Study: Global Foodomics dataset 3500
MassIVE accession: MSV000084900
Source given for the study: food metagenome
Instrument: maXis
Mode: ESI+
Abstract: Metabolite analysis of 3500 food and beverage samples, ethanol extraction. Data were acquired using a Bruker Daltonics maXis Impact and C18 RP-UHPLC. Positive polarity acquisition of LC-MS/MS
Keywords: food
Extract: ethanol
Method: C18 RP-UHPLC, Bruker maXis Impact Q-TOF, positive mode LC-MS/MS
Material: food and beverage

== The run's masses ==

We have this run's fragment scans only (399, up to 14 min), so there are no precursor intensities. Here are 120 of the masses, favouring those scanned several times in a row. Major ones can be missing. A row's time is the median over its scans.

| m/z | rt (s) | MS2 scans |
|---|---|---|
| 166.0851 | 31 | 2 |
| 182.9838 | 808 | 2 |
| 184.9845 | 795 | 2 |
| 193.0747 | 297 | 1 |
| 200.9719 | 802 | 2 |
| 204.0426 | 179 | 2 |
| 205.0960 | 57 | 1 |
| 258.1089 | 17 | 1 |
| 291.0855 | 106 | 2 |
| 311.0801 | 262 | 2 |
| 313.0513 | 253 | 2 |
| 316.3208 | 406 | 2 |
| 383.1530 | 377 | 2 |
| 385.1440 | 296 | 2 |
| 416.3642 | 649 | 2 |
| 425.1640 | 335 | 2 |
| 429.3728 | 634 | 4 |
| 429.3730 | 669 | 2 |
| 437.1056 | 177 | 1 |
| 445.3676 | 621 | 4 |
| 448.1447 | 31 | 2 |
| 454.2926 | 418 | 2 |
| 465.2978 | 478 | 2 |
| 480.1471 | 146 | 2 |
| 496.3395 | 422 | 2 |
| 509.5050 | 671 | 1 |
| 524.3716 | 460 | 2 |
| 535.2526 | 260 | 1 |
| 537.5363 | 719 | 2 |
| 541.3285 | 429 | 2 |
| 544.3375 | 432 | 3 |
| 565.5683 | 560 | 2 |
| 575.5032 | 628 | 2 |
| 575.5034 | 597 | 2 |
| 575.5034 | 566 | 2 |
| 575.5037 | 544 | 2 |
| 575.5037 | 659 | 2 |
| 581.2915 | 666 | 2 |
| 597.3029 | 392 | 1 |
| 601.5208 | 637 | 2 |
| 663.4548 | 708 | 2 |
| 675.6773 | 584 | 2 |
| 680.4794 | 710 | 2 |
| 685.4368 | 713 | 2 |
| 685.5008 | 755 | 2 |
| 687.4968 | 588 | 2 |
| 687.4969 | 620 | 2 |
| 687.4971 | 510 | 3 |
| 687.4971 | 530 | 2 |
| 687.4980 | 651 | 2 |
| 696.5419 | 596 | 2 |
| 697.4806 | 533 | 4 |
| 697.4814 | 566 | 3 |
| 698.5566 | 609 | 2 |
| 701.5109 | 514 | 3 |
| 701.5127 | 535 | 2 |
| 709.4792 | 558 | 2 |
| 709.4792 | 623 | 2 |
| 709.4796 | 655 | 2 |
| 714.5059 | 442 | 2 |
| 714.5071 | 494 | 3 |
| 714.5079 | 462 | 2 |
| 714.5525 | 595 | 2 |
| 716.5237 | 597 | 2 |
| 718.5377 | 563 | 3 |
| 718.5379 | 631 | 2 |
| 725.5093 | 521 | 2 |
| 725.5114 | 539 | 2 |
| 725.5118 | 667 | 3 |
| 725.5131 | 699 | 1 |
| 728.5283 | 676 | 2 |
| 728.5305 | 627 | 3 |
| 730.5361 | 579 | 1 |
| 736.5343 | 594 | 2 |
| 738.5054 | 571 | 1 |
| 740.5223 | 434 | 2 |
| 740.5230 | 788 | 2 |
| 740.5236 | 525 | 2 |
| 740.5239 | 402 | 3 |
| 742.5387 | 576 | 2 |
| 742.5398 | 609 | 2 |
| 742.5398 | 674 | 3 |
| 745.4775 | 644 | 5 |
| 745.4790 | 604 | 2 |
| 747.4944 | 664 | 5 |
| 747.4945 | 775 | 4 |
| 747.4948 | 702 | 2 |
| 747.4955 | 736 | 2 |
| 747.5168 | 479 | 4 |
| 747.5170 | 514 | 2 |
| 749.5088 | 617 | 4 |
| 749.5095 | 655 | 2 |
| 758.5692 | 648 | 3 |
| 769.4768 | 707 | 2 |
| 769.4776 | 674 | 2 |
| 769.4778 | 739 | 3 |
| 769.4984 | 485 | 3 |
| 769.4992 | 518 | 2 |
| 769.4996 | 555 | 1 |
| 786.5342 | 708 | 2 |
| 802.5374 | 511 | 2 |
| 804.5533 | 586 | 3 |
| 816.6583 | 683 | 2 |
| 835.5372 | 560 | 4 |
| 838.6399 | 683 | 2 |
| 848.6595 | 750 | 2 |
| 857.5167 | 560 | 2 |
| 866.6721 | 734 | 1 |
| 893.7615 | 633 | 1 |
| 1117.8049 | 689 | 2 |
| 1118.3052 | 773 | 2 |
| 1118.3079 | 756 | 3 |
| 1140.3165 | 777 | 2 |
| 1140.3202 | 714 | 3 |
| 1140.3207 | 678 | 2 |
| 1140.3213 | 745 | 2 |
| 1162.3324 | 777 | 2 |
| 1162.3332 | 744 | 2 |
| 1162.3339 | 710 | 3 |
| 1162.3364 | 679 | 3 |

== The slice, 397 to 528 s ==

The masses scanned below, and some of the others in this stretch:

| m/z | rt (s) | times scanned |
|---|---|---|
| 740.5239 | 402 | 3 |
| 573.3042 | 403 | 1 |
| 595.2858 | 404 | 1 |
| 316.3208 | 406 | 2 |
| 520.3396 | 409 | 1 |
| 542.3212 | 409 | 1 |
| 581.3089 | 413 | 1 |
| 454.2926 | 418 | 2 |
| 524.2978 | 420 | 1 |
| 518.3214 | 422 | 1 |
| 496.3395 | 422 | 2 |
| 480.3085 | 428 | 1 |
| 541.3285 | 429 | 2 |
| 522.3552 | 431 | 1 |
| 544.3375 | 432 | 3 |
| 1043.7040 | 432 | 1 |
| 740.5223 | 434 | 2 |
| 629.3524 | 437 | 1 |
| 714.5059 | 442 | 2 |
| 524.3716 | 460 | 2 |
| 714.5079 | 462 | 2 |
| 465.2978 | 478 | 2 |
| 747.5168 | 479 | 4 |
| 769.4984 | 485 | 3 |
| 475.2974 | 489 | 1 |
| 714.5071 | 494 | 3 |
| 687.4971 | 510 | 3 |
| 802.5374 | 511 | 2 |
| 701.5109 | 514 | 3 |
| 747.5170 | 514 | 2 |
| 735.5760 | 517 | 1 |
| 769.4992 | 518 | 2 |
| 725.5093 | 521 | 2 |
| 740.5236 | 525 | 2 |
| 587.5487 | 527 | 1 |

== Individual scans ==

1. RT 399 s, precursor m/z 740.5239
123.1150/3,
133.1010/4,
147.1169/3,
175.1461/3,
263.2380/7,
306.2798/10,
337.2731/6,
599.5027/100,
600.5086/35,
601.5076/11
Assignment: phosphatidylethanolamine; PE 36:4; C41H74NO8P; [M+H]+.
Fragment ions:
- 306.2798 = C20H36NO+
- 337.2731 = C21H37O3+
- 599.5027 = C39H67O4+

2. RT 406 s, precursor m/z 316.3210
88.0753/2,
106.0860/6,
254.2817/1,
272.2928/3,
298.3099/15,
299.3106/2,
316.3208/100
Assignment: Composition C19H42NO2+; not identified further.
Fragment ions:
- 254.2817 = C17H36N+
- 272.2928 = C17H38NO+
- 298.3099 = C19H40NO+
- 316.3208 = C19H42NO2+ precursor

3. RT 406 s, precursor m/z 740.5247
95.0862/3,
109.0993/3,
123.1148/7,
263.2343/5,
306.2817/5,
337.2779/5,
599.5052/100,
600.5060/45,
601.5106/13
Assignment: Fragments are those of a phosphatidylethanolamine. Mass fits PE 36:4, C41H74NO8P, as [M+H]+.
Fragment ions:
- 123.1148 = C9H15+
- 263.2343 = C18H31O+

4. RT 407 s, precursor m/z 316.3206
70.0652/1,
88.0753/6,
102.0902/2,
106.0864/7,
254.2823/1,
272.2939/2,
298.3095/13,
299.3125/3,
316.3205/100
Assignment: Composition C19H42NO2+; not identified further.
Fragment ions:
- 254.2823 = C17H36N+
- 272.2939 = C17H38NO+
- 298.3095 = C19H40NO+
- 316.3205 = C19H42NO2+ precursor

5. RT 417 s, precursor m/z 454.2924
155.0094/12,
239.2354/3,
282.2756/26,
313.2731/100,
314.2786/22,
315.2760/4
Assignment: Fragments are those of a lysophosphatidylethanolamine. Mass fits LPE 16:0, C21H44NO7P, as [M+H]+. Branching and the place of the chain on the backbone are not determined.
Fragment ions:
- 155.0094 = C3H8O5P+
- 282.2756 = C18H36NO+
- 313.2731 = C19H37O3+

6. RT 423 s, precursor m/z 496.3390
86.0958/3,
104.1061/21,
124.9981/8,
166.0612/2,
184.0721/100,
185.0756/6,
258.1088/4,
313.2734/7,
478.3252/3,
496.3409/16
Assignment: lysophosphatidylcholine; LPC 16:0; C24H50NO7P; [M+H]+.
Fragment ions:
- 104.1061 = C5H14NO+
- 124.9981 = C2H6O4P+
- 184.0721 = C5H15NO4P+
- 313.2734 = C19H37O3+
- 496.3409 = C24H51NO7P+ precursor

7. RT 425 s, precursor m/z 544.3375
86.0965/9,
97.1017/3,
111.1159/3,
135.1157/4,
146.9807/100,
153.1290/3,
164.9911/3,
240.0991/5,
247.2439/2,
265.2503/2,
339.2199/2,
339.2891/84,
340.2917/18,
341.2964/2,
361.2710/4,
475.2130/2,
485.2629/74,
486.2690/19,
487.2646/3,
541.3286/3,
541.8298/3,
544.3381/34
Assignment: Ion C26H52NNaO7P+, likely [M+Na]+ of C26H52NO7P; structure open. Likely class: Glycerophospholipids.
Fragment ions:
- 86.0965 = C5H12N+
- 146.9807 = C2H5NaO4P+
- 339.2891 = C21H39O3+
- 485.2629 = C23H43NaO7P+
- 544.3381 = C26H52NNaO7P+ precursor

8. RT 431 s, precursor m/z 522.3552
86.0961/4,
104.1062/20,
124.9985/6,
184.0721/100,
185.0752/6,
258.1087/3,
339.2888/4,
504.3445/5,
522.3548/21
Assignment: Elutes with scan 7, and together they fit one molecule, C26H52NO7P, as [M+Na]+ there and [M+H]+ here. Lipid: LPC 18:1 (C26H52NO7P, [M+H]+).
Fragment ions:
- 104.1062 = C5H14NO+
- 124.9985 = C2H6O4P+
- 184.0721 = C5H15NO4P+
- 339.2888 = C21H39O3+
- 504.3445 = C26H51NO6P+
- 522.3548 = C26H53NO7P+ precursor

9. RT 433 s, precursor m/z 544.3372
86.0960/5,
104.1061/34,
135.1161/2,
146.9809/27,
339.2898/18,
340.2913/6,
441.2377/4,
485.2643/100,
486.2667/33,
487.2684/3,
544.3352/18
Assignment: Comes out with scan 8, and together they fit one molecule, C26H52NO7P, as [M+H]+ there and [M+Na]+ here. So this ion is probably C26H52NNaO7P+.
Fragment ions:
- 86.0960 = C5H12N+
- 104.1061 = C5H14NO+
- 146.9809 = C2H5NaO4P+
- 485.2643 = C23H43NaO7P+
- 544.3352 = C26H52NNaO7P+ precursor

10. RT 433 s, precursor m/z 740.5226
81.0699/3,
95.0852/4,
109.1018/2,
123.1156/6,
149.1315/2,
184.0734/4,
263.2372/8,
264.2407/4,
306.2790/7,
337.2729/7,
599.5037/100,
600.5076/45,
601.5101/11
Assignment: phosphatidylethanolamine; PE 36:4; C41H74NO8P; [M+H]+.
Fragment ions:
- 123.1156 = C9H15+
- 263.2372 = C18H31O+
- 306.2790 = C20H36NO+
- 337.2729 = C21H37O3+
- 599.5037 = C39H67O4+

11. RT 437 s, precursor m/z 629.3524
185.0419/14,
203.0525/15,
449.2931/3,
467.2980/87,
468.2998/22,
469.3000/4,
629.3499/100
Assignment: Ion C30H54NaO12+, likely [M+Na]+ of C30H54O12; structure open.
Candidates for C30H54O12 [M+Na]+, with the chance of each:
- CCCCCCCCC=CCCCCCCCC(=O)OCC1OC(CO)(OC2OC(CO)C(O)C(O)C2O)C(O)C1O: 12%
- CCCCCCCCC=CCCCCCCCC(=O)OCC1OC(OC2OC(CO)C(O)C(O)C2O)C(O)C(O)C1O: 6%
- CCCCCCCCC=CCCCCCCCC(=O)OC1C(O)C(CO)OC1(CO)OC1OC(CO)C(O)C(O)C1O: 6%
- CCCCCCCCC=CCCCCCCCC(=O)OCC1OC(OC2(CO)OC(CO)C(O)C2O)C(O)C(O)C1O: 6%
- CCCCCCCCC=CCCCCCCCC(=O)OCC1(OC2OC(CO)C(O)C(O)C2O)OC(CO)C(O)C1O: 4%
- not listed: 66%

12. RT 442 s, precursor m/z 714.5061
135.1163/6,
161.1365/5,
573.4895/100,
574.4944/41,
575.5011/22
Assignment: Fragments are those of a phosphatidylethanolamine. Mass fits PE 34:3, C39H72NO8P, as [M+H]+.
Fragment ions:
- 135.1163 = C10H15+
- 575.5011 = C37H67O4+

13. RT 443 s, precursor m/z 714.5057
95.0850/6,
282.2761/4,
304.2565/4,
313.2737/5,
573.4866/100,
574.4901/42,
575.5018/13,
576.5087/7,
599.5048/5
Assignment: Lipid: PE 34:3 (C39H72NO8P, [M+H]+). Only the total of carbons and double bonds is known.
Fragment ions:
- 95.0850 = C7H11+
- 282.2761 = C18H36NO+
- 313.2737 = C19H37O3+
- 573.4866 = C37H65O4+
- 575.5018 = C37H67O4+

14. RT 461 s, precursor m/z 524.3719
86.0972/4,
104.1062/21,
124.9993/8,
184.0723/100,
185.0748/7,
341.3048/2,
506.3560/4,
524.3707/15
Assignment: Level 3: LPC 18:0 | C26H54NO7P | [M+H]+. The spectrum gives chain length, not branching or attachment site.
Fragment ions:
- 86.0972 = C5H12N+
- 104.1062 = C5H14NO+
- 124.9993 = C2H6O4P+
- 184.0723 = C5H15NO4P+
- 524.3707 = C26H55NO7P+ precursor

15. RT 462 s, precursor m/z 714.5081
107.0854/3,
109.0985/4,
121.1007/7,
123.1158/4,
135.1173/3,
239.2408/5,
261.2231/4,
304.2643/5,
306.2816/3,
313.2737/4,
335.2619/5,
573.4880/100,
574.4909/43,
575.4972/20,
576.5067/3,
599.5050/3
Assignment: Fragments are those of a phosphatidylethanolamine. Mass fits PE 34:3, C39H72NO8P, as [M+H]+.
Fragment ions:
- 121.1007 = C9H13+
- 304.2643 = C20H34NO+
- 573.4880 = C37H65O4+

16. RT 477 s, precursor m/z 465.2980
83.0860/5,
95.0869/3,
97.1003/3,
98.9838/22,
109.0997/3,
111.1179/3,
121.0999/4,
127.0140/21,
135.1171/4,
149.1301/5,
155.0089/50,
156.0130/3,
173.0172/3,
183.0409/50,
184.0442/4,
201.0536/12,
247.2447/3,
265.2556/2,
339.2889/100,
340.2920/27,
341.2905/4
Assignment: Ion C23H46O7P+, likely [M+H]+ of C23H45O7P; structure open. Likely class: Glycerophospholipids.
Candidates for C23H45O7P [M+H]+, with the chance of each:
- CCCCCCCCC=CCCCCCCCC(=O)OCC(O)COP(=O)(O)OCC: 48%
- CCCCCCCCC=CCCCCCCCC(=O)OCC(O)COP(=O)(OC)OC: 19%
- not listed: 33%
Fragment ions:
- 83.0860 = C6H11+
- 98.9838 = H4O4P+
- 121.0999 = C9H13+
- 127.0140 = C2H8O4P+
- 149.1301 = C11H17+
- 155.0089 = C3H8O5P+
- 183.0409 = C5H12O5P+
- 339.2889 = C21H39O3+

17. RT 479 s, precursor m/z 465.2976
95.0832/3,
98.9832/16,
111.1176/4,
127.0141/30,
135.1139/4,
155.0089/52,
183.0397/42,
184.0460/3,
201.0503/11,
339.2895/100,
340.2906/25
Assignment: Ion C23H46O7P+, likely [M+H]+ of C23H45O7P; structure open. Likely class: Glycerophospholipids.
Candidates for C23H45O7P [M+H]+, with the chance of each:
- CCCCCCCCC=CCCCCCCCC(=O)OCC(O)COP(=O)(O)OCC: 48%
- CCCCCCCCC=CCCCCCCCC(=O)OCC(O)COP(=O)(OC)OC: 19%
- not listed: 33%
Fragment ions:
- 98.9832 = H4O4P+
- 127.0141 = C2H8O4P+
- 155.0089 = C3H8O5P+
- 183.0397 = C5H12O5P+
- 201.0503 = C5H14O6P+
- 339.2895 = C21H39O3+

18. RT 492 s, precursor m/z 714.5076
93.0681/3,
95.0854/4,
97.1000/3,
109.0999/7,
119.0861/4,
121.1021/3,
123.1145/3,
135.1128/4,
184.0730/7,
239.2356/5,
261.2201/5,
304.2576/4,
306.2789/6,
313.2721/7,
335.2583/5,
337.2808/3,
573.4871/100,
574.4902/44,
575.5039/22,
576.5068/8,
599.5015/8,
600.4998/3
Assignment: Composition C39H73NO8P+; not identified further. Likely class: Glycerophospholipids.
Fragment ions:
- 95.0854 = C7H11+
- 109.0999 = C8H13+
- 239.2356 = C16H31O+
- 261.2201 = C18H29O+
- 306.2789 = C20H36NO+
- 313.2721 = C19H37O3+
- 573.4871 = C37H65O4+
- 575.5039 = C37H67O4+

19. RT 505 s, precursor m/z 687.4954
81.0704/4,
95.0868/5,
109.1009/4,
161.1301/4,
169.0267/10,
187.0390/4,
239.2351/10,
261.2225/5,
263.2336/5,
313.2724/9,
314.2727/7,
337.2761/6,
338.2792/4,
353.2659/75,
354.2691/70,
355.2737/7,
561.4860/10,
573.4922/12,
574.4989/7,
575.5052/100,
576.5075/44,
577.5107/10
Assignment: Best ion formula, uncertain: C38H72O8P+.
Candidates for C38H71O8P [M+H]+, with the chance of each:
- CCCCCC=CCC=CCCCCCCCC(=O)OC(COC(=O)CCCCCCCCCCCCCCC)COP(=O)(O)OC: 15%
- CCCCC=CCCCCCCCCCC(=O)OC(COC(=O)CCCCCCCCCC=CCCCCCC)COP(=O)(O)OC: 13%
- CCCCC=CCC=CCCCCCCCC(=O)OC(COC(=O)CCCCCCCCCCCCCCCC)COP(=O)(O)OC: 8%
- CCCCC=CCCCCCCCC(=O)OCC(COP(=O)(O)OC)OC(=O)CCCCCCCCCC=CCCCCCCCC: 8%
- CCCCCCC=CCC=CCCCCCCCC(=O)OC(COC(=O)CCCCCCCCCCCCCC)COP(=O)(O)OC: 5%
- not listed: 51%
Fragment ions:
- 81.0704 = C6H9+
- 239.2351 = C16H31O+
- 263.2336 = C18H31O+
- 313.2724 = C19H37O3+
- 353.2659 = C21H37O4+
- 561.4860 = C36H65O4+
- 573.4922 = C34H70O4P+

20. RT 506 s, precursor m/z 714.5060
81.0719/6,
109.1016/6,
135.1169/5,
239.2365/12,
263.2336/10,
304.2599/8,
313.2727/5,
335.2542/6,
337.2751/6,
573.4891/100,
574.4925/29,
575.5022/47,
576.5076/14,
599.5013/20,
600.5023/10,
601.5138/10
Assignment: Fragments are those of a phosphatidylethanolamine. Mass fits PE 34:3, C39H72NO8P, as [M+H]+.
Fragment ions:
- 109.1016 = C8H13+
- 135.1169 = C10H15+
- 239.2365 = C16H31O+
- 263.2336 = C18H31O+
- 304.2599 = C20H34NO+
- 313.2727 = C19H37O3+
- 335.2542 = C21H35O3+
- 573.4891 = C37H65O4+
- 575.5022 = C37H67O4+

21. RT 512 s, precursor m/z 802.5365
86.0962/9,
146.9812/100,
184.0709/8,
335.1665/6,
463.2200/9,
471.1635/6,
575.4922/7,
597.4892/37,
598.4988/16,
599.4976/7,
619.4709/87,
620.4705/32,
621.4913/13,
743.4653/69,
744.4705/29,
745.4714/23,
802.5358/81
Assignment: [M+Na]+ of PC 36:5, C44H78NO8P.
Fragment ions:
- 86.0962 = C5H12N+
- 146.9812 = C2H5NaO4P+
- 620.4705 = C35H68NNaO4P+
- 745.4714 = C41H71NaO8P+
- 802.5358 = C44H78NNaO8P+ precursor

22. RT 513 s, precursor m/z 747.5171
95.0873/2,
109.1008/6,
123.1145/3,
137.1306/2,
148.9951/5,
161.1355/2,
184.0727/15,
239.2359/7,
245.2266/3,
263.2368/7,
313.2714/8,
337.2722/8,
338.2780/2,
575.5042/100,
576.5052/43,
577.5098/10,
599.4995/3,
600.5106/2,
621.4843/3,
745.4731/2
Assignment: Ion C40H76O10P+, likely [M+H]+ of C40H75O10P; structure open.
Fragment ions:
- 109.1008 = C8H13+
- 239.2359 = C16H31O+
- 263.2368 = C18H31O+
- 313.2714 = C19H37O3+
- 337.2722 = C21H37O3+
- 575.5042 = C37H67O4+

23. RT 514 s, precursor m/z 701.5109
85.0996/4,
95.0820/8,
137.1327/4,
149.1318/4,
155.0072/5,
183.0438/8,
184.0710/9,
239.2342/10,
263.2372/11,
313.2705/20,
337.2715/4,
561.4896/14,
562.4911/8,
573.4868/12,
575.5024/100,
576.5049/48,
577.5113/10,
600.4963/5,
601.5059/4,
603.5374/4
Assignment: Tentatively 1-palmitoyl-2-linoleoyl-glycero-3-phosphoethanol, CCCCCC=CCC=CCCCCCCCC(=O)OC(COC(=O)CCCCCCCCCCCCCCC)COP(=O)(O)OCC or a related isomer (C39H73O8P, [M+H]+). Likely class: Glycerophospholipids.
Fragment ions:
- 85.0996 = C6H13+
- 149.1318 = C11H17+
- 183.0438 = C12H7O2+
- 239.2342 = C16H31O+
- 263.2372 = C18H31O+
- 313.2705 = C19H37O3+
- 337.2715 = C21H37O3+
- 573.4868 = C37H65O4+
- 575.5024 = C37H67O4+

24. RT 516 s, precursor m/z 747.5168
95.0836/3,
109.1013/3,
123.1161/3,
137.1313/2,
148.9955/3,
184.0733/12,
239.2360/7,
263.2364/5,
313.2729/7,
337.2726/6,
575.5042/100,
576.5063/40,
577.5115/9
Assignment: Ion C40H76O10P+, likely [M+H]+ of C40H75O10P; structure open. Likely class: Glycerophospholipids.
Fragment ions:
- 239.2360 = C16H31O+
- 263.2364 = C18H31O+
- 313.2729 = C19H37O3+
- 337.2726 = C21H37O3+
- 575.5042 = C37H67O4+

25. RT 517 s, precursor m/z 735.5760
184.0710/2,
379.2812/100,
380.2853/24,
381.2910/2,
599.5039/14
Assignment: Composition C42H80NaO8+; not identified further. Likely class: Glycerolipids.
Fragment ions:
- 599.5039 = C39H67O4+

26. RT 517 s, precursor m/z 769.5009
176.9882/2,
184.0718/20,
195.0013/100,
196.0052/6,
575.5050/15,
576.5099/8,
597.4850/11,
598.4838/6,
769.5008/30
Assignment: Elutes with scan 22, and together they fit one molecule, C40H75O10P, as [M+H]+ there and [M+Na]+ here. So this ion is probably C40H75NaO10P+.
Fragment ions:
- 195.0013 = C3H9NaO6P+
- 575.5050 = C37H67O4+
- 769.5008 = C40H75NaO10P+ precursor

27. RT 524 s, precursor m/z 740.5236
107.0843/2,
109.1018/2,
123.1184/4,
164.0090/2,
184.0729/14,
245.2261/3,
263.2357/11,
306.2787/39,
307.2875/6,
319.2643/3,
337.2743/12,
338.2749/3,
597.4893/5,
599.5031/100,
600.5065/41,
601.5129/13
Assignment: Composition C41H75NO8P+; not identified further.
Fragment ions:
- 263.2357 = C18H31O+
- 306.2787 = C20H36NO+
- 597.4893 = C39H65O4+
- 599.5031 = C39H67O4+
- 601.5129 = C39H69O4+

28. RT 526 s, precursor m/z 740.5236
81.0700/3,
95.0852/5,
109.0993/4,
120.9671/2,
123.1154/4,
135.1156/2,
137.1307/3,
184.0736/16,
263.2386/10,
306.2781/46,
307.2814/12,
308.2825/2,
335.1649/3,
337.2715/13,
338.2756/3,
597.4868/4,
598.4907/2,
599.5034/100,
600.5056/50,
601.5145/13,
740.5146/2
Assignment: Composition C41H75NO8P+; not identified further. Likely class: Glycerophospholipids.
Fragment ions:
- 95.0852 = C7H11+
- 109.0993 = C8H13+
- 123.1154 = C9H15+
- 306.2781 = C20H36NO+
- 337.2715 = C21H37O3+
- 599.5034 = C39H67O4+
- 600.5056 = C35H71NO4P+
- 601.5145 = C39H69O4+
- 740.5146 = C41H75NO8P+ precursor

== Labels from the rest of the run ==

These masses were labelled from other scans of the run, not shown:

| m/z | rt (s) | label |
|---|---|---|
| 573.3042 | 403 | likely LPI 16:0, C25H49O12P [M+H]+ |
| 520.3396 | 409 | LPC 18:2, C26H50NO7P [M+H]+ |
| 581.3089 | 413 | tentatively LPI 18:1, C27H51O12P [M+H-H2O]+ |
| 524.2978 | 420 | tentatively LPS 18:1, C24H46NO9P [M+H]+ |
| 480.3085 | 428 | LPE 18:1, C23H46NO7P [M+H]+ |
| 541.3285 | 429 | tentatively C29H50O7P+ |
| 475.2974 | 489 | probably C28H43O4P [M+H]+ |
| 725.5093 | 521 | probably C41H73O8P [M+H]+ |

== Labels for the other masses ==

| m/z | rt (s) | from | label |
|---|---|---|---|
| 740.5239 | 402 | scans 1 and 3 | PE 36:4, C41H74NO8P [M+H]+ |
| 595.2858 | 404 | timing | probably [M+Na]+ of the molecule that gives 573.3042 (likely LPI 16:0) |
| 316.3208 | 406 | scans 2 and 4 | C19H42NO2+ |
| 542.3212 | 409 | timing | probably [M+Na]+ of the molecule that gives 520.3396 (LPC 18:2) |
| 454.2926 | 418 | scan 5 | LPE 16:0, C21H44NO7P [M+H]+ |
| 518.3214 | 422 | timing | probably [M+Na]+ of the molecule that gives 496.3395 (LPC 16:0) |
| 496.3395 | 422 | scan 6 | LPC 16:0, C24H50NO7P [M+H]+ |
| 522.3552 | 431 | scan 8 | LPC 18:1, C26H52NO7P [M+H]+ |
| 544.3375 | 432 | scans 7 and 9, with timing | probably [M+Na]+ of the molecule that gives 522.3552 (LPC 18:1) |
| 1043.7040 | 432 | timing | probably [2M+H]+ of the molecule that gives 522.3552 (LPC 18:1) |
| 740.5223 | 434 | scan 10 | PE 36:4, C41H74NO8P [M+H]+ |
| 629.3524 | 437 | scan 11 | probably C30H54O12 [M+Na]+ |
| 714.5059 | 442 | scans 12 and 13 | PE 34:3, C39H72NO8P [M+H]+ |
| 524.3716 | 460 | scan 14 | LPC 18:0, C26H54NO7P [M+H]+ |
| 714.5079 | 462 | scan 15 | PE 34:3, C39H72NO8P [M+H]+ |
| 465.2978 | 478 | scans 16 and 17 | probably C23H45O7P [M+H]+ |
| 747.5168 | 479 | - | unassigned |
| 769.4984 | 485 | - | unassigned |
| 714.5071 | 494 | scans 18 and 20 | PE 34:3, C39H72NO8P [M+H]+ |
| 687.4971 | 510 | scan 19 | tentatively C38H72O8P+ |
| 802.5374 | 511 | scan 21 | PC 36:5, C44H78NO8P [M+Na]+ |
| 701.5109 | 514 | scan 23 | tentatively 1-palmitoyl-2-linoleoyl-glycero-3-phosphoethanol or an isomer, C39H73O8P [M+H]+ |
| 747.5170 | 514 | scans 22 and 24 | probably C40H75O10P [M+H]+ |
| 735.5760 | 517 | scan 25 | C42H80NaO8+ |
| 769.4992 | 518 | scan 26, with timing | probably [M+Na]+ of the molecule that gives 747.5170 (C40H75O10P) |
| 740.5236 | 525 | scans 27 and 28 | C41H75NO8P+ |
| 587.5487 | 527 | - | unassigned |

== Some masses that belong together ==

- At 403 s, 2 masses probably come from one molecule, likely LPI 16:0 (C25H49O12P): 573.3042 [M+H]+ and 595.2858 [M+Na]+.
- At 409 s, 2 masses probably come from one molecule, LPC 18:2 (C26H50NO7P): 520.3396 [M+H]+ and 542.3212 [M+Na]+.
- At 422 s, 2 masses probably come from one molecule, LPC 16:0 (C24H50NO7P): 496.3395 [M+H]+ and 518.3214 [M+Na]+.
- At 431 s, 3 masses probably come from one molecule, LPC 18:1 (C26H52NO7P): 522.3552 [M+H]+, 544.3375 [M+Na]+ and 1043.7040 [2M+H]+.
- At 514 s, 2 masses probably come from one molecule, C40H75O10P: 747.5170 [M+H]+ and 769.4992 [M+Na]+.